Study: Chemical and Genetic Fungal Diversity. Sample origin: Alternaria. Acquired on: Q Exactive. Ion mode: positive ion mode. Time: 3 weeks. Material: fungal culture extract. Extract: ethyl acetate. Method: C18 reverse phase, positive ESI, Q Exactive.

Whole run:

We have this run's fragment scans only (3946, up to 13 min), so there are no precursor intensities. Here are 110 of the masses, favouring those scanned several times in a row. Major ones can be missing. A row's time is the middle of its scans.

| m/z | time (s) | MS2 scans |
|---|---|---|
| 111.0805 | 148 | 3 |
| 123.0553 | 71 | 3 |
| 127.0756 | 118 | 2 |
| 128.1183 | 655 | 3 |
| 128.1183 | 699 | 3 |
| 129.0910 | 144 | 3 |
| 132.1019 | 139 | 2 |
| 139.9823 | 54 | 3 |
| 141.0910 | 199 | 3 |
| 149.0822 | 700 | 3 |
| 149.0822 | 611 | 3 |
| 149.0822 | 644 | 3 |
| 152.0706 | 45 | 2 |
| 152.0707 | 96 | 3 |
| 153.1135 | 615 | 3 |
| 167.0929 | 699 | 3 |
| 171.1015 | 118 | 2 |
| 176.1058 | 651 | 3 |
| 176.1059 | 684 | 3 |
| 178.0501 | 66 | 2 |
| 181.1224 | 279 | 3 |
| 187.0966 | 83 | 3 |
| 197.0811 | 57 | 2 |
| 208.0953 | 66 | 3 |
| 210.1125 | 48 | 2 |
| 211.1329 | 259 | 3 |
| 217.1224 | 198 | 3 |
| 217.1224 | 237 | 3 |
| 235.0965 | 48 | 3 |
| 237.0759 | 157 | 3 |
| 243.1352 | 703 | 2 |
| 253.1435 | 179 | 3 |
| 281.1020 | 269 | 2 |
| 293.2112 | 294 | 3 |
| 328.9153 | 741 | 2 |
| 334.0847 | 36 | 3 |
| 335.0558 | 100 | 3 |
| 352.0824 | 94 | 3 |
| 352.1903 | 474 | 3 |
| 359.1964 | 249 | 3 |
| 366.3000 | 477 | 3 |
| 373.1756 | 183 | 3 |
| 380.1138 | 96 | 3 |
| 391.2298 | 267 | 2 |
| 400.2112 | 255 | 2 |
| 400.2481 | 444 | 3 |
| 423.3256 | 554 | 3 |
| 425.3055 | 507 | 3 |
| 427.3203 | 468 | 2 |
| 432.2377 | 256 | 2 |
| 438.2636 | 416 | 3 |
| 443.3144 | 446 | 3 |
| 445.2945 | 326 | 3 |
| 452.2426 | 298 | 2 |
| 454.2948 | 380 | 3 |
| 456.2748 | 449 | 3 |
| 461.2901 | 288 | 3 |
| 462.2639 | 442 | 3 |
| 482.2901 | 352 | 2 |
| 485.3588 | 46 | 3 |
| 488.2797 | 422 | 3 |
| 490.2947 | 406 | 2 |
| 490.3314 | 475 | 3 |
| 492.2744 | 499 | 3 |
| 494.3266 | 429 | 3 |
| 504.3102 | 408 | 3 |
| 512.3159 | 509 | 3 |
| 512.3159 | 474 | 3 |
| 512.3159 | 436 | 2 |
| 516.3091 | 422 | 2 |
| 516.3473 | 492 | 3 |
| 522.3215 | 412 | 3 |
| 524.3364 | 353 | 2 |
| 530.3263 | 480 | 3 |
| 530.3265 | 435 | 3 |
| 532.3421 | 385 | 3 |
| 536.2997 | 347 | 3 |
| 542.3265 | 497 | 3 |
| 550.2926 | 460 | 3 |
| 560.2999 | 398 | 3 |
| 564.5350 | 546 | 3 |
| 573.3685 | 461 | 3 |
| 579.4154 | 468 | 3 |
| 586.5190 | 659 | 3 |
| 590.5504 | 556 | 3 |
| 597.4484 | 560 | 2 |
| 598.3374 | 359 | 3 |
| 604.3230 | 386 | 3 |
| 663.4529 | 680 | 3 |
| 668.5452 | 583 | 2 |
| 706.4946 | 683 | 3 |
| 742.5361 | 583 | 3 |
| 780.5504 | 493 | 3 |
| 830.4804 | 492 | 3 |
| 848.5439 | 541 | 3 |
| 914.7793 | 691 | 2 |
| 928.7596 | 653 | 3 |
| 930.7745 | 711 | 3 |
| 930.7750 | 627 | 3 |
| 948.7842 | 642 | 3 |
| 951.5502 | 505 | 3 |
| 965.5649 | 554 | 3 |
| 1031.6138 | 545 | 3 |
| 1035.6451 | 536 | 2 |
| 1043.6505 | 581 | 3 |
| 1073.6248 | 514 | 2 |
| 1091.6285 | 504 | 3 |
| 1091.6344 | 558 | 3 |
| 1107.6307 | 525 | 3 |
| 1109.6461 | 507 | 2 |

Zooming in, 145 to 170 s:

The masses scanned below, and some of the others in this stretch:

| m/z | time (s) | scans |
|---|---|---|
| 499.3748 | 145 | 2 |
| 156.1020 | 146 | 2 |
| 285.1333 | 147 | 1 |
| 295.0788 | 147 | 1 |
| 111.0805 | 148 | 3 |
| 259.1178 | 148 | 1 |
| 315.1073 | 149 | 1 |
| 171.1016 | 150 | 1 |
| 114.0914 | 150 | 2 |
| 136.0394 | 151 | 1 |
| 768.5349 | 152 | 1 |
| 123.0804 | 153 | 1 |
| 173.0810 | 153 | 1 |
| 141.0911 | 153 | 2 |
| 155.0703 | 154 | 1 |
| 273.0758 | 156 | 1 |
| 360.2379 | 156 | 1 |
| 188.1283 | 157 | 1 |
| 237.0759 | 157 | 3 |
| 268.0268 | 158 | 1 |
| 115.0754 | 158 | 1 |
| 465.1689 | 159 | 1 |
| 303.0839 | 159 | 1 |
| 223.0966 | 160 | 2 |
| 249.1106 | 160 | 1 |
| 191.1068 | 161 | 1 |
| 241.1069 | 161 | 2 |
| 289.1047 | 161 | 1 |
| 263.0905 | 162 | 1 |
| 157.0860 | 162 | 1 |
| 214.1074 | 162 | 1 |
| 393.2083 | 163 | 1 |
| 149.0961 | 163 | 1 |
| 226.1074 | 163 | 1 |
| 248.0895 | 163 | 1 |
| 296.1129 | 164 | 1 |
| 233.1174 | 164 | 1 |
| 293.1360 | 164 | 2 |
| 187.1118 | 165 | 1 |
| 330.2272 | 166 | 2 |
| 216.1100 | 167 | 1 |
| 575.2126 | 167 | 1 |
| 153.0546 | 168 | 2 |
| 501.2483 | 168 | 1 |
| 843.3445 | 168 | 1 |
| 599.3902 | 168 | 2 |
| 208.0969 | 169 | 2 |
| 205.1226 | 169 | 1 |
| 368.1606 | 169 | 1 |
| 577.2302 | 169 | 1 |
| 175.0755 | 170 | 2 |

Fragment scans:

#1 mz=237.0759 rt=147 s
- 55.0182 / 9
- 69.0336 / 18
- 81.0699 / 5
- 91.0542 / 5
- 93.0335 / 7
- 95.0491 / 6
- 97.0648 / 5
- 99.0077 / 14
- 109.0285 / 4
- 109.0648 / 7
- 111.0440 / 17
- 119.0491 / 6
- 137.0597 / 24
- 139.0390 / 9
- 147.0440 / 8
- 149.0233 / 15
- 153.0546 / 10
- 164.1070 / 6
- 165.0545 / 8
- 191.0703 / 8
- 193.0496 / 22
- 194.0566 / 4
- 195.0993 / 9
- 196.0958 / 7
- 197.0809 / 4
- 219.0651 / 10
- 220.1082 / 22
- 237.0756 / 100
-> Likely formula C12H12O5 ([M+H]+, ion C12H13O5+).
Peak assignments: 55.0182 C3H3O+; 69.0336 C4H5O+; 81.0699 C6H9+; 91.0542 C7H7+; 93.0335 C6H5O+; 95.0491 C6H7O+; 97.0648 C6H9O+; 99.0077 C4H3O3+; 109.0285 C6H5O2+; 109.0648 C7H9O+; 111.0440 C6H7O2+; 119.0491 C8H7O+; 137.0597 C8H9O2+; 139.0390 C7H7O3+ loss of C5H6O2; 147.0440 C9H7O2+ loss of C3H6O3; 149.0233 C8H5O3+ loss of C4H8O2; 153.0546 C8H9O3+ loss of C4H4O2; 165.0545 C9H9O3+ loss of C3H4O2; 191.0703 C11H11O3+ loss of CH2O2; 193.0496 C10H9O4+ loss of C2H4O; 194.0566 C10H10O4+•; 219.0651 C12H11O4+ loss of H2O; 237.0756 precursor
Structure candidates for C12H12O5 [M+H]+, most likely first: Radicinin, CC=Cc1cc2c(c(=O)o1)C(=O)C(O)C(C)O2: 0.21; CC1CC(=O)c2c(cc(C3OC3C)oc2=O)O1 (in silico): 0.03; none of these: 0.76

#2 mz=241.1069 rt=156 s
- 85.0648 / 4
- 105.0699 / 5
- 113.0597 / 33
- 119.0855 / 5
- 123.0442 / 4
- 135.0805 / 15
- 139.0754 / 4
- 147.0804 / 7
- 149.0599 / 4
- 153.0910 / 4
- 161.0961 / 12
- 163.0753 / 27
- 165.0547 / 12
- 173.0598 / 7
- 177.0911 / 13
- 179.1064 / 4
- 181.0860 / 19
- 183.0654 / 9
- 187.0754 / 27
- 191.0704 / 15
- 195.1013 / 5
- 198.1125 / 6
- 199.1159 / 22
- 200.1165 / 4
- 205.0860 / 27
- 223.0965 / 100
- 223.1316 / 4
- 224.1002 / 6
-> Likely formula C12H16O5 ([M+H]+, ion C12H17O5+).
Peak assignments: 105.0699 C8H9+; 113.0597 C6H9O2+; 119.0855 C9H11+; 135.0805 C9H11O+; 139.0754 C8H11O2+; 147.0804 C10H11O+ loss of C2H6O4; 161.0961 C11H13O+ loss of CH4O4; 163.0753 C10H11O2+ loss of C2H6O3; 165.0547 C9H9O3+ loss of C3H8O2; 173.0598 C11H9O2+; 177.0911 C11H13O2+ loss of CH2O2 + H2O; 181.0860 C10H13O3+ loss of C2H4O2; 183.0654 C9H11O4+ loss of C3H6O; 187.0754 C12H11O2+ loss of 3 H2O; 191.0704 C11H11O3+; 195.1013 C11H15O3+ loss of CH2O2; 205.0860 C12H13O3+ loss of 2 H2O; 223.0965 C12H15O4+ loss of H2O

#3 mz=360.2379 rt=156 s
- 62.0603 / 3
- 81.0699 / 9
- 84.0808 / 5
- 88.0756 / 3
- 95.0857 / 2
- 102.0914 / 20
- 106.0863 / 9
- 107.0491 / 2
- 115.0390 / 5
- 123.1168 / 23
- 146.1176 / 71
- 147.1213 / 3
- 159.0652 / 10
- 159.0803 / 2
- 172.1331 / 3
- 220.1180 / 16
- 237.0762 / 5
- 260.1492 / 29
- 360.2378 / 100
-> Likely formula C18H33NO6 ([M+H]+, ion C18H34NO6+).
Peak assignments: 81.0699 C6H9+; 84.0808 C5H10N+; 102.0914 C5H12NO+; 106.0863 C4H12NO2+; 115.0390 C5H7O3+; 123.1168 C9H15+; 146.1176 C7H16NO2+; 159.0652 C7H11O4+; 172.1331 C9H18NO2+; 220.1180 C9H18NO5+; 260.1492 C12H22NO5+; 360.2378 precursor
Structure candidates for C18H33NO6 [M+H]+, most likely first: COC(=O)CCC(=O)OC1CC(C)(C)N(OCC(C)(C)O)C(C)(C)C1: 0.04; CC(C)(O)CON1C(C)(C)CC(OC(=O)CCCC(=O)O)CC1(C)C: 0.03; CC1(C)CC(O)CC(C)(C)N1CCOCCOC(=O)CCCC(=O)O (in silico): 0.03; none of these: 0.90

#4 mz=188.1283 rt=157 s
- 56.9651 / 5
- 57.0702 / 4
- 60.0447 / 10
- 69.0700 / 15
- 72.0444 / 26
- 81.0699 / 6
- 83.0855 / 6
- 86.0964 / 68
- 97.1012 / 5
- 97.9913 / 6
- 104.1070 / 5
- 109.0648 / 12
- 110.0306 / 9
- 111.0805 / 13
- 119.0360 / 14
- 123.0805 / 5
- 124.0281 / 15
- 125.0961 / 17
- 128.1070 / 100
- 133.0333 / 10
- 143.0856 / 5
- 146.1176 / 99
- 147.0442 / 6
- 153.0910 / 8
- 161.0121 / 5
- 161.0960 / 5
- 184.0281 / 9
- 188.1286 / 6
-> Likely formula C9H17NO3 ([M+H]+, ion C9H18NO3+). Likely class: Carboxylic acids and derivatives.
Peak assignments: 57.0702 C4H9+; 60.0447 C2H6NO+; 69.0700 C5H9+; 72.0444 C3H6NO+; 81.0699 C6H9+; 83.0855 C6H11+; 86.0964 C5H12N+; 97.1012 C7H13+ loss of C2H5NO3; 104.1070 C5H14NO+ loss of C4H4O2; 109.0648 C7H9O+; 111.0805 C7H11O+ loss of C2H7NO2; 123.0805 C8H11O+; 125.0961 C8H13O+ loss of CH5NO2; 128.1070 C7H14NO+ loss of C2H4O2; 146.1176 C7H16NO2+ loss of C2H2O; 153.0910 C9H13O2+ loss of H2O + NH3; 188.1286 precursor
Structure candidates for C9H17NO3 [M+H]+, most likely first: 5-acetamidopentyl acetate, CC(=O)NCCCCCOC(C)=O: 0.28; none of these: 0.72

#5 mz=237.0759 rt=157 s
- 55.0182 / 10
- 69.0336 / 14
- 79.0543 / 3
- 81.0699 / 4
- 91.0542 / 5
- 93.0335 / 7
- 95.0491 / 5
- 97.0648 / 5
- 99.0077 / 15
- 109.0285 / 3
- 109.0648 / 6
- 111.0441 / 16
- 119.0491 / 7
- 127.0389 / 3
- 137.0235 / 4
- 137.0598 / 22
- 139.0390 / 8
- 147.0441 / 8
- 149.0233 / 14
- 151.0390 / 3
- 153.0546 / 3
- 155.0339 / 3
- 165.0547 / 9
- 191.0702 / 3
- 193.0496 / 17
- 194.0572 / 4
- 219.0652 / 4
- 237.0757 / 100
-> Ion formula C12H13O5+; adduct and structure open.
Peak assignments: 55.0182 C3H3O+; 69.0336 C4H5O+; 79.0543 C6H7+; 81.0699 C6H9+; 91.0542 C7H7+; 93.0335 C6H5O+; 95.0491 C6H7O+; 97.0648 C6H9O+; 99.0077 C4H3O3+; 109.0285 C6H5O2+; 109.0648 C7H9O+; 111.0441 C6H7O2+; 119.0491 C8H7O+; 127.0389 C6H7O3+; 137.0235 C7H5O3+; 137.0598 C8H9O2+; 139.0390 C7H7O3+ loss of C5H6O2; 147.0441 C9H7O2+ loss of C3H6O3; 149.0233 C8H5O3+ loss of C4H8O2; 151.0390 C8H7O3+ loss of C4H6O2; 153.0546 C8H9O3+ loss of C4H4O2; 155.0339 C7H7O4+ loss of C5H6O; 165.0547 C9H9O3+ loss of C3H4O2; 191.0702 C11H11O3+ loss of CH2O2; 193.0496 C10H9O4+ loss of C2H4O; 194.0572 C10H10O4+•; 219.0652 C12H11O4+ loss of H2O; 237.0757 precursor

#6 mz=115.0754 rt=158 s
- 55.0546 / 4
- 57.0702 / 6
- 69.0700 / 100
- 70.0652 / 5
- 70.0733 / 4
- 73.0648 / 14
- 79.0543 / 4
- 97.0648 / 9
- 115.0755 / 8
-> Likely formula C6H10O2 ([M+H]+, ion C6H11O2+). Likely class: Lactones.
Peak assignments: 55.0546 C4H7+ loss of C2H4O2; 57.0702 C4H9+ loss of C2H2O2; 69.0700 C5H9+ loss of CH2O2; 73.0648 C4H9O+ loss of C2H2O; 79.0543 C6H7+ loss of 2 H2O; 97.0648 C6H9O+ loss of H2O; 115.0755 precursor

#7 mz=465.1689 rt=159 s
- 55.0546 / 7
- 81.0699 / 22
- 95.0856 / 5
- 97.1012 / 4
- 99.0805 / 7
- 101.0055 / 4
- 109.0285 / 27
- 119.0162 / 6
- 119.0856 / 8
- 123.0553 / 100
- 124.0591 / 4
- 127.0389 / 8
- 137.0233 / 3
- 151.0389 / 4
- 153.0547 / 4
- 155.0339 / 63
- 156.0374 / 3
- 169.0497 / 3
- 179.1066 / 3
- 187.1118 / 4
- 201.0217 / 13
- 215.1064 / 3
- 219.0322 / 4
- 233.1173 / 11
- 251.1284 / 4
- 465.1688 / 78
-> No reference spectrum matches. Ranked ion formulas (unconfirmed): C22H29N2O7S+, score 0.70; C24H26N4O4P+, score 0.21. Top candidate: [M+H]+ of C22H28N2O7S. Assuming C22H29N2O7S+: assigned product ions: 233.1173 C14H17O3+, 201.0217 C8H9O4S+, 187.1118 C13H15O+, 155.0339 C7H7O4+, 127.0389 C6H7O3+, 123.0553 C6H7N2O+, 119.0856 C9H11+, 119.0162 C4H7O2S+, 109.0285 C6H5O2+, 99.0805 C6H11O+, 95.0856 C7H11+, 81.0699 C6H9+, 55.0546 C4H7+.

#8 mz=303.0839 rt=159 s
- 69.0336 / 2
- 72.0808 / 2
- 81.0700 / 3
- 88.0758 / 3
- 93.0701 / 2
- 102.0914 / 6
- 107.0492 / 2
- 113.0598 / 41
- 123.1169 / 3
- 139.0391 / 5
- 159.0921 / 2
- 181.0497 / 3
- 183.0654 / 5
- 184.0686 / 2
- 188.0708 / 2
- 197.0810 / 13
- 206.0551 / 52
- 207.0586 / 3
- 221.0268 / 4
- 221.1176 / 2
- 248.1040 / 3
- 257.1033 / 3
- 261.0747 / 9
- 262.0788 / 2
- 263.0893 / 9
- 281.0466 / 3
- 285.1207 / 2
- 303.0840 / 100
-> Likely formula C14H16O6 ([M+Na]+, ion C14H16NaO6+).
Peak assignments: 69.0336 C4H5O+; 81.0700 C6H9+; 93.0701 C7H9+; 107.0492 C7H7O+; 113.0598 C6H9O2+; 139.0391 C7H7O3+; 181.0497 C9H9O4+; 183.0654 C9H11O4+; 197.0810 C10H13O4+; 206.0551 C9H11NaO4+•; 303.0840 precursor

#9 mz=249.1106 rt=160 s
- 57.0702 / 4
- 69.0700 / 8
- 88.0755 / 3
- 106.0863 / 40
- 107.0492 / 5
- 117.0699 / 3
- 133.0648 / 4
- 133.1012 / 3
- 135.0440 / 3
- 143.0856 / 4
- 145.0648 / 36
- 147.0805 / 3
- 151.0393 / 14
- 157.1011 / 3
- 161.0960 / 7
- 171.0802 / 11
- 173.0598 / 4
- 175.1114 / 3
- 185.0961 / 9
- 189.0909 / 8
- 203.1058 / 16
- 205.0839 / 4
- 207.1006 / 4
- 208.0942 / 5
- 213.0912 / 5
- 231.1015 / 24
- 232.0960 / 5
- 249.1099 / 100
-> Tentative composition C12H18NaO4+. Another ion of the same compound would help confirm this.

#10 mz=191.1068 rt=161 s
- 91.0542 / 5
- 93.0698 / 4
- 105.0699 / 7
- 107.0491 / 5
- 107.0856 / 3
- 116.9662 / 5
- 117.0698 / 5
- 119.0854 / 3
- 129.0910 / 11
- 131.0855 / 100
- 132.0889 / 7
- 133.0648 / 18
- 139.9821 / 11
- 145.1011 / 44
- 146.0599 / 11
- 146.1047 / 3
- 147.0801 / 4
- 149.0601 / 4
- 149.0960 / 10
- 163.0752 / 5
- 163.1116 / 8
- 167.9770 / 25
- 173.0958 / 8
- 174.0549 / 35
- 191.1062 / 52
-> Ion formula C12H15O2+; adduct and structure open.
Peak assignments: 91.0542 C7H7+; 105.0699 C8H9+ loss of C4H6O2; 107.0491 C7H7O+ loss of C5H8O; 117.0698 C9H9+ loss of C3H6O2; 131.0855 C10H11+ loss of C2H4O2; 133.0648 C9H9O+ loss of C3H6O; 145.1011 C11H13+ loss of CH2O2; 149.0960 C10H13O+ loss of C2H2O; 163.0752 C10H11O2+ loss of C2H4; 163.1116 C11H15O+ loss of CO; 173.0958 C12H13O+ loss of H2O; 191.1062 precursor

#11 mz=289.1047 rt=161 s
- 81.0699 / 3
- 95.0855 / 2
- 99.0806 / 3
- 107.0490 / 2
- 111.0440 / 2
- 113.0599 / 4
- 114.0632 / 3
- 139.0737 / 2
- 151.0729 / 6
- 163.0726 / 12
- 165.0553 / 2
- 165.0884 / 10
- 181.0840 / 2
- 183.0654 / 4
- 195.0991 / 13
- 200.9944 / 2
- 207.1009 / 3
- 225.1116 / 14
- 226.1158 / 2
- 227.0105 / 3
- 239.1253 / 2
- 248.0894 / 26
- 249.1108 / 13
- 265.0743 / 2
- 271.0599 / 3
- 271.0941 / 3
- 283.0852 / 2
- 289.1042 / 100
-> Tentative composition C14H18NaO5+.
Peak assignments: 81.0699 C6H9+; 95.0855 C7H11+; 99.0806 C6H11O+; 107.0490 C7H7O+; 111.0440 C6H7O2+; 113.0599 C6H9O2+; 139.0737 C6H12NaO2+; 151.0729 C7H12NaO2+; 163.0726 C8H12NaO2+; 165.0553 C9H9O3+; 165.0884 C8H14NaO2+; 181.0840 C8H14NaO3+; 183.0654 C9H11O4+; 207.1009 C12H15O3+ loss of C2H3NaO2; 225.1116 C12H17O4+ loss of C2HNaO; 271.0941 C14H16NaO4+ loss of H2O; 289.1042 precursor

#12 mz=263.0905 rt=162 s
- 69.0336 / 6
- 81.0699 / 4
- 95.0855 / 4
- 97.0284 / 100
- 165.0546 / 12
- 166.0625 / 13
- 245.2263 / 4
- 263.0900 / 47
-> Tentative composition C14H15O5+. This scan alone may not settle the call.
Peak assignments: 69.0336 C4H5O+; 81.0699 C6H9+; 97.0284 C5H5O2+; 165.0546 C9H9O3+ loss of C5H6O2; 166.0625 C9H10O3+•; 263.0900 precursor

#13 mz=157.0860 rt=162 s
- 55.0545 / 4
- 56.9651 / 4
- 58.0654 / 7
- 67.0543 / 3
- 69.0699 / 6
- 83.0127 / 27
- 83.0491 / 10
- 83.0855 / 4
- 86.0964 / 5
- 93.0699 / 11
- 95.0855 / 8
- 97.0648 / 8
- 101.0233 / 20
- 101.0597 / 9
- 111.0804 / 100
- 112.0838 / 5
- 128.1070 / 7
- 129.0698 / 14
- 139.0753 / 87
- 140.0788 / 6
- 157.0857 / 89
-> Ion formula C8H13O3+; adduct and structure open.
Peak assignments: 69.0699 C5H9+ loss of C3H4O3; 83.0127 C4H3O2+ loss of C4H10O; 83.0491 C5H7O+ loss of C3H6O2; 93.0699 C7H9+ loss of CH2O2 + H2O; 95.0855 C7H11+ loss of CH2O3; 97.0648 C6H9O+ loss of C2H4O2; 101.0233 C4H5O3+ loss of C4H8; 101.0597 C5H9O2+ loss of C3H4O; 111.0804 C7H11O+ loss of CH2O2; 139.0753 C8H11O2+ loss of H2O; 157.0857 precursor

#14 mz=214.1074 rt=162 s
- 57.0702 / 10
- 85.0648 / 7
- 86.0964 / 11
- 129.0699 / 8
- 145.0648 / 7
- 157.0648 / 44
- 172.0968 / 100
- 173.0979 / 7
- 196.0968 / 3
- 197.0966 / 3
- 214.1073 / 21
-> Likely formula C10H15NO4 ([M+H]+, ion C10H16NO4+).
Peak assignments: 57.0702 C4H9+; 85.0648 C5H9O+; 86.0964 C5H12N+; 172.0968 C8H14NO3+ loss of C2H2O; 214.1073 precursor

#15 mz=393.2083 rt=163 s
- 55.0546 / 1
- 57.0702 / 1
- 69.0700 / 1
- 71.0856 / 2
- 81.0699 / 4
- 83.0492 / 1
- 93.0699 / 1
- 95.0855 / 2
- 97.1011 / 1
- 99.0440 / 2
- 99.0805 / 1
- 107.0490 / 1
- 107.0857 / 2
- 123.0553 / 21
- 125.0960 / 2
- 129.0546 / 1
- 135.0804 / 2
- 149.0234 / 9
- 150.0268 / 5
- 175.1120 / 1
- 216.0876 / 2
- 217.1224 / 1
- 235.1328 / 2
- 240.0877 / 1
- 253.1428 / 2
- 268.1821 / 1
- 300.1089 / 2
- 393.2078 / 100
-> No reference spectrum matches. No confident formula. By mass alone: 135.0804 C9H11O+, 129.0546 C6H9O3+, 125.0960 C8H13O+, 123.0553 C6H7N2O+, 107.0857 C8H11+, 99.0805 C6H11O+, 99.0440 C5H7O2+, 95.0855 C7H11+, 83.0492 C5H7O+, 81.0699 C6H9+, 71.0856 C5H11+, 69.0700 C5H9+, 57.0702 C4H9+.

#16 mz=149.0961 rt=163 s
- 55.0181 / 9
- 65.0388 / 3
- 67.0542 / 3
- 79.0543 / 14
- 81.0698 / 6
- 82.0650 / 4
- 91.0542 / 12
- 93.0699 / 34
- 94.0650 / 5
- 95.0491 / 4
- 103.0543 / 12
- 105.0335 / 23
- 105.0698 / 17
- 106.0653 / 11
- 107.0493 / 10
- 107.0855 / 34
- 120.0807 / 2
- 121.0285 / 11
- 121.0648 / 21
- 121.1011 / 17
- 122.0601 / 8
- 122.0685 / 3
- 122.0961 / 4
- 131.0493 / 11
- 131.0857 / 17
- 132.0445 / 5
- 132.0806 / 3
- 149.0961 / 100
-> Ion formula C10H13O+; adduct and structure open.
Peak assignments: 55.0181 C3H3O+ loss of C7H10; 65.0388 C5H5+ loss of C5H8O; 67.0542 C5H7+ loss of C5H6O; 79.0543 C6H7+ loss of C4H6O; 81.0698 C6H9+ loss of C4H4O; 91.0542 C7H7+ loss of C3H6O; 93.0699 C7H9+ loss of C3H4O; 95.0491 C6H7O+ loss of C4H6; 103.0543 C8H7+ loss of C2H6O; 105.0335 C7H5O+ loss of C3H8; 105.0698 C8H9+ loss of C2H4O; 107.0493 C7H7O+ loss of C3H6; 107.0855 C8H11+ loss of C2H2O; 121.0648 C8H9O+ loss of C2H4; 131.0857 C10H11+ loss of H2O; 149.0961 precursor

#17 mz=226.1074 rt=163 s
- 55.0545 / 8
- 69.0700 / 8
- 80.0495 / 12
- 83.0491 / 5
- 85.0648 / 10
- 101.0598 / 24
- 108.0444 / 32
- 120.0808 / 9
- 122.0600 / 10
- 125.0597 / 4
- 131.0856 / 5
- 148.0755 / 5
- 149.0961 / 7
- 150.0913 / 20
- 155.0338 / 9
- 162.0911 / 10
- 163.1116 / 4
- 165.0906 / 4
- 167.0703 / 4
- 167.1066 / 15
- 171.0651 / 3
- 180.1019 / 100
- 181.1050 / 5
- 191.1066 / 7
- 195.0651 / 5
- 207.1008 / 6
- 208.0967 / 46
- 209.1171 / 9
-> Likely formula C11H15NO4 ([M+H]+, ion C11H16NO4+).
Peak assignments: 55.0545 C4H7+; 69.0700 C5H9+; 80.0495 C5H6N+; 83.0491 C5H7O+; 85.0648 C5H9O+; 101.0598 C5H9O2+; 108.0444 C6H6NO+; 120.0808 C8H10N+; 122.0600 C7H8NO+; 131.0856 C10H11+ loss of CH5NO4; 148.0755 C9H10NO+ loss of C2H6O3; 149.0961 C10H13O+ loss of CH3NO3; 150.0913 C9H12NO+ loss of C2H4O3; 155.0338 C7H7O4+ loss of C4H9N; 162.0911 C10H12NO+ loss of CH2O2 + H2O; 167.1066 C10H15O2+ loss of CHNO2; 180.1019 C10H14NO2+ loss of CH2O2; 195.0651 C10H11O4+ loss of CH5N; 208.0967 C11H14NO3+ loss of H2O
Structure candidates for C11H15NO4 [M+H]+, most likely first: 5-[2-formyl-5-(hydroxymethyl)pyrrol-1-yl]pentanoic acid, O=Cc1ccc(CO)n1CCCCC(=O)O (in silico): 0.11; none of these: 0.89

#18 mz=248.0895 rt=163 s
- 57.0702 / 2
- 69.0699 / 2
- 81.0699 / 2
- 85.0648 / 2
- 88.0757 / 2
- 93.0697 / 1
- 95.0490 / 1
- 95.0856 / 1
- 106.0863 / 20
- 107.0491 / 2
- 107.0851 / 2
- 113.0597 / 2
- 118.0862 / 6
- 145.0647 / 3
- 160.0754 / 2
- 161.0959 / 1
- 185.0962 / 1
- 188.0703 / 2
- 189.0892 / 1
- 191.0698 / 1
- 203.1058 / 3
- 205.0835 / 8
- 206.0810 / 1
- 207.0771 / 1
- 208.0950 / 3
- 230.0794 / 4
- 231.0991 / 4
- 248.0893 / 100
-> Comes out with scan 17, and together they fit one molecule, C11H15NO4, as [M+H]+ there and [M+Na]+ here. So this ion is probably C11H15NNaO4+.
Peak assignments: 57.0702 C4H9+; 69.0699 C5H9+; 81.0699 C6H9+; 85.0648 C5H9O+; 88.0757 C4H10NO+; 93.0697 C7H9+; 95.0490 C6H7O+; 95.0856 C7H11+; 106.0863 C4H12NO2+; 107.0491 C7H7O+; 107.0851 C8H11+; 113.0597 C6H9O2+; 118.0862 C5H12NO2+; 145.0647 C10H9O+; 160.0754 C10H10NO+; 161.0959 C11H13O+ loss of H2NNaO3; 188.0703 C11H10NO2+; 189.0892 C10H14NaO2+ loss of CHNO2; 191.0698 C11H11O3+; 205.0835 C10H14NaO3+ loss of HNCO; 206.0810 C11H12NO3+; 230.0794 C11H13NNaO3+ loss of H2O; 248.0893 precursor

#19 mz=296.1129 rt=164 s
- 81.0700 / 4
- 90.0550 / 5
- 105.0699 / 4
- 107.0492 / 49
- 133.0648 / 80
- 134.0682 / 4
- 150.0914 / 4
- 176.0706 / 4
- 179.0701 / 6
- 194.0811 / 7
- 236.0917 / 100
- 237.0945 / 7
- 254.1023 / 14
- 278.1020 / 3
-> Likely formula C14H17NO6 ([M+H]+, ion C14H18NO6+).
Peak assignments: 81.0700 C6H9+; 90.0550 C3H8NO2+; 107.0492 C7H7O+; 133.0648 C9H9O+; 150.0914 C9H12NO+; 179.0701 C10H11O3+; 194.0811 C10H12NO3+; 236.0917 C12H14NO4+ loss of C2H4O2; 254.1023 C12H16NO5+ loss of C2H2O

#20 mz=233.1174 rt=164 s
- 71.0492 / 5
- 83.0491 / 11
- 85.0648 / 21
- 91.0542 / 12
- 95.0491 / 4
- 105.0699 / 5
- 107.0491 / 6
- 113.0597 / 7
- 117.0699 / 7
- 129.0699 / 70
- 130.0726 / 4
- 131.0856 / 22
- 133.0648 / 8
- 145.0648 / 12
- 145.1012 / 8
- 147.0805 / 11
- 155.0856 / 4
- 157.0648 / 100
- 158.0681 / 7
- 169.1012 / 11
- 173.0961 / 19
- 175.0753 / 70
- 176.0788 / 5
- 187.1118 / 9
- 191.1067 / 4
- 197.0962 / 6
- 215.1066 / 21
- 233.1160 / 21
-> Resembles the [M+H-2H2O]+ spectrum of Dihydroartemisinin (CC1CCC2C(C)C(O)OC3OC4(C)CCC1C32OO4, m/z 249.1485); the precursor differs by -CH4. Ion formula C14H17O3+. The formula is firmer than the structure.
Peak assignments: 71.0492 C4H7O+; 83.0491 C5H7O+; 91.0542 C7H7+; 95.0491 C6H7O+; 105.0699 C8H9+; 107.0491 C7H7O+; 117.0699 C9H9+; 129.0699 C10H9+; 131.0856 C10H11+; 133.0648 C9H9O+; 145.0648 C10H9O+ loss of C4H8O2; 145.1012 C11H13+ loss of C3H4O3; 147.0805 C10H11O+ loss of C4H6O2; 155.0856 C12H11+ loss of C2H6O3; 157.0648 C11H9O+ loss of C3H8O2; 169.1012 C13H13+ loss of CH2O2 + H2O; 173.0961 C12H13O+ loss of C2H4O2; 175.0753 C11H11O2+ loss of C3H6O; 187.1118 C13H15O+ loss of CH2O2; 191.1067 C12H15O2+ loss of C2H2O; 197.0962 C14H13O+ loss of 2 H2O; 215.1066 C14H15O2+ loss of H2O; 233.1160 precursor

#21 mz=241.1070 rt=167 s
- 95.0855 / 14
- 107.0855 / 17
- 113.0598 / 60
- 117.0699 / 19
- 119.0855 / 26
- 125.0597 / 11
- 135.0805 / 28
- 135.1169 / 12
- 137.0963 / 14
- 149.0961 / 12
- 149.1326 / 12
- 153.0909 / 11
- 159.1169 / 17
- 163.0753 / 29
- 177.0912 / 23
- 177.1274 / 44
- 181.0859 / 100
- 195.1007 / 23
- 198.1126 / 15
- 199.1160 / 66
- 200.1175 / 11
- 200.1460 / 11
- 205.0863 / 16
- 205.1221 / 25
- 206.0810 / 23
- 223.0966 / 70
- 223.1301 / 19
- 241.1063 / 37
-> Likely formula C12H16O5 ([M+H]+, ion C12H17O5+).
Peak assignments: 95.0855 C7H11+; 107.0855 C8H11+; 113.0598 C6H9O2+; 117.0699 C9H9+; 119.0855 C9H11+; 125.0597 C7H9O2+; 135.0805 C9H11O+; 137.0963 C9H13O+; 149.0961 C10H13O+ loss of C2H4O4; 153.0909 C9H13O2+ loss of C3H4O3; 163.0753 C10H11O2+ loss of C2H6O3; 177.0912 C11H13O2+ loss of CH2O2 + H2O; 181.0859 C10H13O3+ loss of C2H4O2; 195.1007 C11H15O3+ loss of CH2O2; 205.0863 C12H13O3+ loss of 2 H2O; 223.0966 C12H15O4+ loss of H2O; 241.1063 precursor
Structure candidates for C12H16O5 [M+H]+, most likely first: 3,4-dimethyl-5-carboxyethyl-2-furanpropanoic acid, Cc1c(CCC(=O)O)oc(CCC(=O)O)c1C: 0.07; 2-carboxyethyl-5-furanpentanoic acid, O=C(O)CCCCc1ccc(CCC(=O)O)o1: 0.06; CMPF, CCCc1oc(CCC(=O)O)c(C(=O)O)c1C: 0.03; none of these: 0.84

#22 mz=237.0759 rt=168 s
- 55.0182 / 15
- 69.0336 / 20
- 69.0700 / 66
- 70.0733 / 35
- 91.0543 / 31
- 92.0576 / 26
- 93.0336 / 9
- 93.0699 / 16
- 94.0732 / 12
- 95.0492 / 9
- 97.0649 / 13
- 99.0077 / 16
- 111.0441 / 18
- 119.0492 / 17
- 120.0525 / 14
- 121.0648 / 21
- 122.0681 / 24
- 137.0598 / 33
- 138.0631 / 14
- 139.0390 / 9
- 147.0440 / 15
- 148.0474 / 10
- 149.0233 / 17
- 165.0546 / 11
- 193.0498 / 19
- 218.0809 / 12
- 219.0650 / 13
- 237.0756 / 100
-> Likely formula C12H12O5 ([M+H]+, ion C12H13O5+).
Peak assignments: 55.0182 C3H3O+; 69.0336 C4H5O+; 69.0700 C5H9+; 91.0543 C7H7+; 93.0336 C6H5O+; 93.0699 C7H9+; 95.0492 C6H7O+; 97.0649 C6H9O+; 99.0077 C4H3O3+; 111.0441 C6H7O2+; 119.0492 C8H7O+; 121.0648 C8H9O+; 137.0598 C8H9O2+; 139.0390 C7H7O3+ loss of C5H6O2; 147.0440 C9H7O2+ loss of C3H6O3; 149.0233 C8H5O3+ loss of C4H8O2; 165.0546 C9H9O3+ loss of C3H4O2; 193.0498 C10H9O4+ loss of C2H4O; 219.0650 C12H11O4+ loss of H2O; 237.0756 precursor
Structure candidates for C12H12O5 [M+H]+, most likely first: Radicinin, CC=Cc1cc2c(c(=O)o1)C(=O)C(O)C(C)O2: 0.40; O=C1OC(=O)C23C4CCC(O4)C12C1CCC3O1: 0.08; none of these: 0.52

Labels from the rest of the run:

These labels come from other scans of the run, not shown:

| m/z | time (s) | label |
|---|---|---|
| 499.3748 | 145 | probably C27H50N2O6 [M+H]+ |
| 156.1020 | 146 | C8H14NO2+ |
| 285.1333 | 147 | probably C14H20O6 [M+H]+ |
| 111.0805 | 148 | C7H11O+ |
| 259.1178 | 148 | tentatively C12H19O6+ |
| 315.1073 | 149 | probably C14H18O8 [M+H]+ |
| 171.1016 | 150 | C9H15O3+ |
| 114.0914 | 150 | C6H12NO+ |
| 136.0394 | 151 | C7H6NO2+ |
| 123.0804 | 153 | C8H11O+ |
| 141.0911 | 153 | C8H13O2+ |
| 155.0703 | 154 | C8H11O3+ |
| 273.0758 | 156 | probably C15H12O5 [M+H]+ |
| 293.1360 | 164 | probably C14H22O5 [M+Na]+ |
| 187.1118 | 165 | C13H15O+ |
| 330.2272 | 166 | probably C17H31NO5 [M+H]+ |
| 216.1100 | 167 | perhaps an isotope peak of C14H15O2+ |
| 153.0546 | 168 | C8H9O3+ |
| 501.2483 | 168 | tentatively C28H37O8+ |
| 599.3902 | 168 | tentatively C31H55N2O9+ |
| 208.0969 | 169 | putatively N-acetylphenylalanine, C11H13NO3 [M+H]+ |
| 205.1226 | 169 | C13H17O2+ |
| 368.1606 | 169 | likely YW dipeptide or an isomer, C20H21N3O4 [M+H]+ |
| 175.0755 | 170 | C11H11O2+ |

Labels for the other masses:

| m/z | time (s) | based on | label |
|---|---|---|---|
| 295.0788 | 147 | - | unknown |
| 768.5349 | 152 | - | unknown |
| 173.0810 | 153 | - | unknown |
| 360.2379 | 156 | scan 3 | probably C18H33NO6 [M+H]+ |
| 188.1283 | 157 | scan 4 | probably C9H17NO3 [M+H]+ |
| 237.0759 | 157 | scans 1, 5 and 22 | probably C12H12O5 [M+H]+ |
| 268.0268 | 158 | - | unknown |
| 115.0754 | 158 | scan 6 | probably C6H10O2 [M+H]+ |
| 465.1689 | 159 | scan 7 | unknown |
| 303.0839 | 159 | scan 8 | probably C14H16O6 [M+Na]+ |
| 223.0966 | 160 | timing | probably [M+H-H2O]+ of the molecule that gives 241.1069 (C12H16O5) |
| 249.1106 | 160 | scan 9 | tentatively C12H18NaO4+ |
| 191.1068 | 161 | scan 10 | C12H15O2+ |
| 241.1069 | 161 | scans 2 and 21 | probably C12H16O5 [M+H]+ |
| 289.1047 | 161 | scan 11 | tentatively C14H18NaO5+ |
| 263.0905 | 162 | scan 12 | tentatively C14H15O5+ |
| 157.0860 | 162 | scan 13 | C8H13O3+ |
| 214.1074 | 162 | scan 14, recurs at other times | probably C10H15NO4 [M+H]+ (perhaps background, or a peak's tail) |
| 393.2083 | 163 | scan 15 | unknown |
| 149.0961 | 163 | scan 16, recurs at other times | C10H13O+ (perhaps background, or a peak's tail) |
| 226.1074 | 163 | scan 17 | probably C11H15NO4 [M+H]+ |
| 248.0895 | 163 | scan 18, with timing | probably [M+Na]+ of the molecule that gives 226.1074 (C11H15NO4) |
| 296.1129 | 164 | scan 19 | probably C14H17NO6 [M+H]+ |
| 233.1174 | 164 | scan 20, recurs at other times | C14H17O3+ (perhaps background, or a peak's tail) |
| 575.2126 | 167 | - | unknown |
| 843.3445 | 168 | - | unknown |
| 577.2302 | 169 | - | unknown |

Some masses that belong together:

- At 161 s, 2 masses probably come from one molecule, C12H16O5: 241.1069 [M+H]+ and 223.0966 [M+H-H2O]+.
- At 163 s, 2 masses probably come from one molecule, C11H15NO4: 226.1074 [M+H]+ and 248.0895 [M+Na]+.